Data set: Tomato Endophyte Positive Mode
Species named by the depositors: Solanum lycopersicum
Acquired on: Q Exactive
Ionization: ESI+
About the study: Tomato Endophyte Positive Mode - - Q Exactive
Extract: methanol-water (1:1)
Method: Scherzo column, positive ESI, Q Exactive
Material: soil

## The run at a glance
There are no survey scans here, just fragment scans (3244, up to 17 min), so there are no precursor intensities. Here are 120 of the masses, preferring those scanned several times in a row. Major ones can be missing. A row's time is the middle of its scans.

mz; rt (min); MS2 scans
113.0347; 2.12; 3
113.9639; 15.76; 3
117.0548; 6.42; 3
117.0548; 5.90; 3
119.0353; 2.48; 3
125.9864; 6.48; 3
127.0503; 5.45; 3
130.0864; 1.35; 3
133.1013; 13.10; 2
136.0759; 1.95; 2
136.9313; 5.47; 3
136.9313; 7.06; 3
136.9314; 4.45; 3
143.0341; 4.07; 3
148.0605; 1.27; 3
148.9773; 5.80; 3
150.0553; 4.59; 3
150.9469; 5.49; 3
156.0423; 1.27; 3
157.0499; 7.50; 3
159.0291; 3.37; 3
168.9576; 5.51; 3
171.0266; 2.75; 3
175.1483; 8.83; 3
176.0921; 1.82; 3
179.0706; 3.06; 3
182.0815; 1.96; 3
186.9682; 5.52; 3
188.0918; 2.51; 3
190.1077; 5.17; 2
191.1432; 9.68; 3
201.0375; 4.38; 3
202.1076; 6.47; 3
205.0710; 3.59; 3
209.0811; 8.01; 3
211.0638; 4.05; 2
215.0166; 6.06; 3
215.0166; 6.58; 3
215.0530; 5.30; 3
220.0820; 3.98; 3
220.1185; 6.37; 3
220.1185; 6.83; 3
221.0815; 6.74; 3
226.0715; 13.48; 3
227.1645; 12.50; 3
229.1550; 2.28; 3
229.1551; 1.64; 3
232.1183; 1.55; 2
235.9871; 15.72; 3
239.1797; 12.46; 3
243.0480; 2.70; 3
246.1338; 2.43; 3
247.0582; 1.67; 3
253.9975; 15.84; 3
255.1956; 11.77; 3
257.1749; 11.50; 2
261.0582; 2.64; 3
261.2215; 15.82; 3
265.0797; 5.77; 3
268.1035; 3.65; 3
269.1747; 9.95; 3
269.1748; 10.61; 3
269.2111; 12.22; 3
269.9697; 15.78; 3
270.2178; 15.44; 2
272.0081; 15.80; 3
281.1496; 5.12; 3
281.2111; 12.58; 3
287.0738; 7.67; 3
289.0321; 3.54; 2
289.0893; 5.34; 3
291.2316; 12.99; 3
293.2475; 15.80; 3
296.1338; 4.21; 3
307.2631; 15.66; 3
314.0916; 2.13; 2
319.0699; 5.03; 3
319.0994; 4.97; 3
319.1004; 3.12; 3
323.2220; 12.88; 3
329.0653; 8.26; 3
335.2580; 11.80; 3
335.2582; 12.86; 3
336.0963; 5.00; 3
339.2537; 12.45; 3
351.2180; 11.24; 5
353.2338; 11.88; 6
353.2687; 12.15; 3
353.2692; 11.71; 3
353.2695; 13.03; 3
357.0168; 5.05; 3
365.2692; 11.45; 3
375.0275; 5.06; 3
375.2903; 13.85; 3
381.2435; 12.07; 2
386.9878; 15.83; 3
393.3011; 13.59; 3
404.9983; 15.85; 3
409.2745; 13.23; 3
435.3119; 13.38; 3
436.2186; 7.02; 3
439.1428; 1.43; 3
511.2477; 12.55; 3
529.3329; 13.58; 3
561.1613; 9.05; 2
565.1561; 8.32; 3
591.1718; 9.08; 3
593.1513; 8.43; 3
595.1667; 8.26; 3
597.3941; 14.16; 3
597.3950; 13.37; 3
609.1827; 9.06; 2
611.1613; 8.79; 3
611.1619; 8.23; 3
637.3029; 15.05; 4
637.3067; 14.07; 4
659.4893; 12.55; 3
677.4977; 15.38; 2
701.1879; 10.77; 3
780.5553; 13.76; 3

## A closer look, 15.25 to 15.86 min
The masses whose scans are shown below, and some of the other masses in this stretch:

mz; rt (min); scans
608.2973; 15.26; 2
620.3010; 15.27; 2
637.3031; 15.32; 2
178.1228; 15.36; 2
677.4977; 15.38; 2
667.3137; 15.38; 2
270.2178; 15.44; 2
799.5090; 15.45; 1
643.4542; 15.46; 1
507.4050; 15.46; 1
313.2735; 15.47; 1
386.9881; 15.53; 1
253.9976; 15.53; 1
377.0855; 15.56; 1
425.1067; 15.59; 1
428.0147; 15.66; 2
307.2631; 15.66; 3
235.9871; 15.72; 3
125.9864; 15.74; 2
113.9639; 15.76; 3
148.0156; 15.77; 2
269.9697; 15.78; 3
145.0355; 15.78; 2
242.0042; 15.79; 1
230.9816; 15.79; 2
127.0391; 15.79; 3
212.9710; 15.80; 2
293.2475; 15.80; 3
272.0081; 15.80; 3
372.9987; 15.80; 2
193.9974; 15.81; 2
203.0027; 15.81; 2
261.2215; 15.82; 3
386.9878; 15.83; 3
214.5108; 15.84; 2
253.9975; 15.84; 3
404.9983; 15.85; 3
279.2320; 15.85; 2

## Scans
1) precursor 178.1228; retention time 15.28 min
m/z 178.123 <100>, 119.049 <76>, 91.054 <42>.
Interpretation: Ion formula C11H16NO+; adduct and structure open. (p = 1.00).
Possible structures for C11H16NO [M]+ (probability): trimethyl(phenacyl)azanium, C[N+](C)(C)CC(=O)c1ccccc1 (0.28); (2-formylphenyl)methyl-trimethylazanium, C[N+](C)(C)Cc1ccccc1C=O (0.18); [(E)-2-(4-hydroxyphenyl)ethenyl]-trimethylazanium, C[N+](C)(C)C=Cc1ccc(O)cc1 (0.13); trimethyl-(4-methylbenzoyl)azanium, Cc1ccc(C(=O)[N+](C)(C)C)cc1 (0.05); other (0.36)
Annotated peaks: 178.123 precursor; 119.049 C8H7O+ (loss of C3H9N); 91.054 C7H7+ (loss of C4H9NO)

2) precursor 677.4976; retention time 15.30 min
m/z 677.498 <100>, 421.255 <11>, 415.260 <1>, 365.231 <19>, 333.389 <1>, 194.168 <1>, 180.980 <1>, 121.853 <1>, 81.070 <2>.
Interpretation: Best ion formula, uncertain: C38H70NaO8+. (p = 0.67).
Annotated peaks: 677.498 precursor; 365.231 C19H34NaO5+; 81.070 C6H9+

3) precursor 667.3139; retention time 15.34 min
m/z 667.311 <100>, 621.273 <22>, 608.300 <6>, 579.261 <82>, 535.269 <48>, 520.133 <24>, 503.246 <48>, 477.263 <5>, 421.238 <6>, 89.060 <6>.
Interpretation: C38H43N4O7+; most likely C38H42N4O7 as [M+H]+. No structure assigned. A better scan would help confirm this. (p = 0.83).
Possible structures for C38H42N4O7 [M+H]+ (probability): COC(=O)CCC1=C(C)c2cc3[nH]c(cc4nc(cc5[nH]c(cc1n2)c(C)c5CCC(=O)OC)C(CCC(=O)OC)=C4C)c(C)c3C(C)=O (0.22); C=Cc1c2[nH]c(c1C)C=C1N=C(C(=C(O)C(=O)OC)C3=NC(=CC4=NC(=C2)C(C)=C4CC)C(C)=C3C(=O)OC)C(CCC(=O)OCC)C1C (0.10); CCC1=C(C)C2=NC1=CC1=C(C)C3=C(O)C(C)(C(=O)OC)C(=C4NC(=CC5=NC(=C2)C(CC(=O)OC)=C5C)C(C)C4CCC(=O)OC)C3=N1 (0.06); C=Cc1c(C)c2cc3nc(c4c5nc(cc6[nH]c(cc1[nH]2)c(C)c6CC)C(C)=C5C(=O)OC4(O)C(=O)OCC)C(CCC(=O)OCC)C3C (0.03); COC(=O)CCC1=C(C)C2=NC1=Cc1[nH]c(c(=C(C)O)c1C)=CC1=NC(=CC3=NC(=C2)C(C)=C3CCC(=O)OC)C(CCC(=O)OC)=C1C (0.03); other (0.56)
Annotated peaks: 667.311 precursor; 621.273 C36H37N4O6+ (loss of C2H6O); 579.261 C34H35N4O5+ (loss of C4H8O2); 535.269 C32H39O7+ (loss of C6H4N4)

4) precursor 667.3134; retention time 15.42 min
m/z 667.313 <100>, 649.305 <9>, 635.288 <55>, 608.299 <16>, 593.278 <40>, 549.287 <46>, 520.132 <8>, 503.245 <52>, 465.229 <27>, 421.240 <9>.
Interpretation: C38H43N4O7+; most likely C38H42N4O7 as [M+H]+. No structure assigned. (p = 0.93). Likely class: Tetrapyrroles and derivatives.
Possible structures for C38H42N4O7 [M+H]+ (probability): COC(=O)CCC1=C(C)c2cc3[nH]c(cc4nc(cc5[nH]c(cc1n2)c(C)c5CCC(=O)OC)C(CCC(=O)OC)=C4C)c(C)c3C(C)=O (0.27); C=Cc1c2[nH]c(c1C)C=C1N=C(C(=C(O)C(=O)OC)C3=NC(=CC4=NC(=C2)C(C)=C4CC)C(C)=C3C(=O)OC)C(CCC(=O)OCC)C1C (0.13); CCC1=C(C)C2=NC1=CC1=C(C)C3=C(O)C(C)(C(=O)OC)C(=C4NC(=CC5=NC(=C2)C(CC(=O)OC)=C5C)C(C)C4CCC(=O)OC)C3=N1 (0.07); C=Cc1c(C)c2cc3nc(c4c5nc(cc6[nH]c(cc1[nH]2)c(C)c6CC)C(C)=C5C(=O)OC4(O)C(=O)OCC)C(CCC(=O)OCC)C3C (0.04); COC(=O)CCC1=C(C)C2=NC1=Cc1[nH]c(c(=C(C)O)c1C)=CC1=NC(=CC3=NC(=C2)C(C)=C3CCC(=O)OC)C(CCC(=O)OC)=C1C (0.04); other (0.45)
Annotated peaks: 667.313 precursor; 649.305 C38H41N4O6+ (loss of H2O); 635.288 C37H39N4O6+ (loss of CH4O); 608.299 C36H40N4O5+•; 593.278 C35H37N4O5+ (loss of C3H6O2)

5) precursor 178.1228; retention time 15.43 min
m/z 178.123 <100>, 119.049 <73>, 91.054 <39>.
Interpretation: Ion formula C11H16NO+; adduct and structure open. (p = 1.00).
Possible structures for C11H16NO [M]+ (probability): trimethyl(phenacyl)azanium, C[N+](C)(C)CC(=O)c1ccccc1 (0.28); (2-formylphenyl)methyl-trimethylazanium, C[N+](C)(C)Cc1ccccc1C=O (0.18); [(E)-2-(4-hydroxyphenyl)ethenyl]-trimethylazanium, C[N+](C)(C)C=Cc1ccc(O)cc1 (0.13); trimethyl-(4-methylbenzoyl)azanium, Cc1ccc(C(=O)[N+](C)(C)C)cc1 (0.05); other (0.36)
Annotated peaks: 178.123 precursor; 119.049 C8H7O+ (loss of C3H9N); 91.054 C7H7+ (loss of C4H9NO)

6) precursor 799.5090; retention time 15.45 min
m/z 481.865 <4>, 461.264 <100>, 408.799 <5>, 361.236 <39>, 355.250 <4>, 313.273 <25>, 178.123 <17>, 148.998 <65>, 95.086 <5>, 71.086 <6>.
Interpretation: Fragments with one fitting formula: 95.086 C7H11+, 71.086 C5H11+.

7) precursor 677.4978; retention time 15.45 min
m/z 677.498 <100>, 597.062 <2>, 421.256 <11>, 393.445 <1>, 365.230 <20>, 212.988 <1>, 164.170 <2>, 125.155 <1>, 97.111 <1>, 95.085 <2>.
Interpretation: Best ion formula, uncertain: C38H70NaO8+. (p = 0.67).
Annotated peaks: 677.498 precursor; 421.256 C22H38NaO6+; 393.445 C28H57+; 365.230 C19H34NaO5+; 95.085 C7H11+

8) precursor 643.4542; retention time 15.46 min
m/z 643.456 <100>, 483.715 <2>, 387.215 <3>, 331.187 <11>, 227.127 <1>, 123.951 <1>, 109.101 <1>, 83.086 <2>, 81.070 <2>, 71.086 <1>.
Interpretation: Best ion formula, uncertain: C37H64NaO7+.

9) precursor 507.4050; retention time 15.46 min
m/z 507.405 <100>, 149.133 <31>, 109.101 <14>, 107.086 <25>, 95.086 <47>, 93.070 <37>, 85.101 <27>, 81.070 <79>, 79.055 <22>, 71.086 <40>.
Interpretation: Best ion formula, uncertain: C31H55O5+.
Annotated peaks: 507.405 precursor; 149.133 C11H17+; 109.101 C8H13+; 107.086 C8H11+; 95.086 C7H11+; 93.070 C7H9+; 85.101 C6H13+; 81.070 C6H9+; 79.055 C6H7+; 71.086 C5H11+

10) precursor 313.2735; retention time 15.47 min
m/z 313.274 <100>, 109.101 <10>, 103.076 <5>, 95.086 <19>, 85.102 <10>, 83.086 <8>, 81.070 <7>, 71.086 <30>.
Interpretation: Ion formula C19H37O3+; adduct and structure open. (p = 1.00). Likely class: Glycerolipids.
Annotated peaks: 313.274 precursor; 109.101 C8H13+; 103.076 C5H11O2+; 95.086 C7H11+; 85.102 C6H13+; 83.086 C6H11+; 81.070 C6H9+; 71.086 C5H11+

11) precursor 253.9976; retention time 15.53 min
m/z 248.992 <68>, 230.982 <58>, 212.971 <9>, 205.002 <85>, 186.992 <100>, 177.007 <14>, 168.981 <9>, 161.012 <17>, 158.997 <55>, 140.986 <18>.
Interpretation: Reads as metal adduct ion. (p = 0.85)

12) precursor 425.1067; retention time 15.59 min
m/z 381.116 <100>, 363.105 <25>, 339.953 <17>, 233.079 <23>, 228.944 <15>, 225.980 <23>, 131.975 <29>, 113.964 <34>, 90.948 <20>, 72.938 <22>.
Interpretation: Probably not a sample metabolite as such: iron adduct ion, FeC17H27N3O4S+. (p = 0.59)

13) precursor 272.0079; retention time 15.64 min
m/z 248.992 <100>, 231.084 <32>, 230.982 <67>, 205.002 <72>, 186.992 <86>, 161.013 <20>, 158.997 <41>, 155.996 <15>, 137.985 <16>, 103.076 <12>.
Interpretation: Reads as metal adduct ion. (p = 0.64)

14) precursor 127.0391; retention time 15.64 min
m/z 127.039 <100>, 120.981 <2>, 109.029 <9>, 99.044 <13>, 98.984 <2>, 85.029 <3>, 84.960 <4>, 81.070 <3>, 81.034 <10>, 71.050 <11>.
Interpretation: Losses from the precursor: H2O to 109.029, CO to 99.044, C2H2O to 85.029, CH2O2 to 81.034. Fragments with one fitting formula: 109.029 C6H5O2+, 99.044 C5H7O2+, 85.029 C4H5O2+, 81.034 C5H5O+, 71.050 C4H7O+.

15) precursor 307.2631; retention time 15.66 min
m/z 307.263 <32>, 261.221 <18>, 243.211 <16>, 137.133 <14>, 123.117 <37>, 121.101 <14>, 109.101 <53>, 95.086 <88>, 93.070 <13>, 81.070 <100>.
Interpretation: C20H35O2+; most likely C20H34O2 as [M+H]+. No structure assigned. (p = 0.97).
Annotated peaks: 307.263 precursor; 261.221 C18H29O+ (loss of C2H6O); 243.211 C18H27+; 137.133 C10H17+ (loss of C10H18O2); 123.117 C9H15+ (loss of C11H20O2); 121.101 C9H13+ (loss of C11H22O2); 109.101 C8H13+ (loss of C12H22O2); 95.086 C7H11+; 93.070 C7H9+; 81.070 C6H9+

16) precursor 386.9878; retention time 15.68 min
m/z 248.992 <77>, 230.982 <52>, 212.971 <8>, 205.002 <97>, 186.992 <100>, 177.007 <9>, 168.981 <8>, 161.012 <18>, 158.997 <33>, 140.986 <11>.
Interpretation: Reads as metal adduct ion. (p = 0.82)

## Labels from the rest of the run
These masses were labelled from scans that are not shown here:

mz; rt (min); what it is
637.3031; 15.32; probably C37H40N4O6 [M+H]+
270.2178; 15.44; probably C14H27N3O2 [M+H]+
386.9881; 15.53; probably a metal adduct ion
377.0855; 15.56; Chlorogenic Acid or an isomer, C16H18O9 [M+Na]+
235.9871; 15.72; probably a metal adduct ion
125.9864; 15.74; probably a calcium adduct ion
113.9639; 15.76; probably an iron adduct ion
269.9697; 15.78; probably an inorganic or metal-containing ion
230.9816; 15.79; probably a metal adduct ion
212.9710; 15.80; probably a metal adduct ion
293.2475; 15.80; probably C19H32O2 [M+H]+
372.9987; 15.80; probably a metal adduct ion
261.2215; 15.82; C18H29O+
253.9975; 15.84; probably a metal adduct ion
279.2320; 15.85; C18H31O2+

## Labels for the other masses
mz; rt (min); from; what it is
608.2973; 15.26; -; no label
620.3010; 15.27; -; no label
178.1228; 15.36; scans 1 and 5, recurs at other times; C11H16NO+ (perhaps background, or a peak's tail)
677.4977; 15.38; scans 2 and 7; tentatively C38H70NaO8+
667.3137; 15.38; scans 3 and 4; probably C38H42N4O7 [M+H]+
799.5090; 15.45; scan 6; no label
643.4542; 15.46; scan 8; tentatively C37H64NaO7+
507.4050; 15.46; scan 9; tentatively C31H55O5+
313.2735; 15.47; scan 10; C19H37O3+
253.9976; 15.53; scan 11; probably a metal adduct ion
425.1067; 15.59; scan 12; probably an iron adduct ion
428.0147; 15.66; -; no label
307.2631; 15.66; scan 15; probably C20H34O2 [M+H]+
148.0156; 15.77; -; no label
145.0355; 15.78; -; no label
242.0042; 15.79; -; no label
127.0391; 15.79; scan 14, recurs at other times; no label (perhaps background, or a peak's tail)
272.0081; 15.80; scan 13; probably a metal adduct ion
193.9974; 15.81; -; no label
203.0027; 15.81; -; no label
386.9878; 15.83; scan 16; probably a metal adduct ion
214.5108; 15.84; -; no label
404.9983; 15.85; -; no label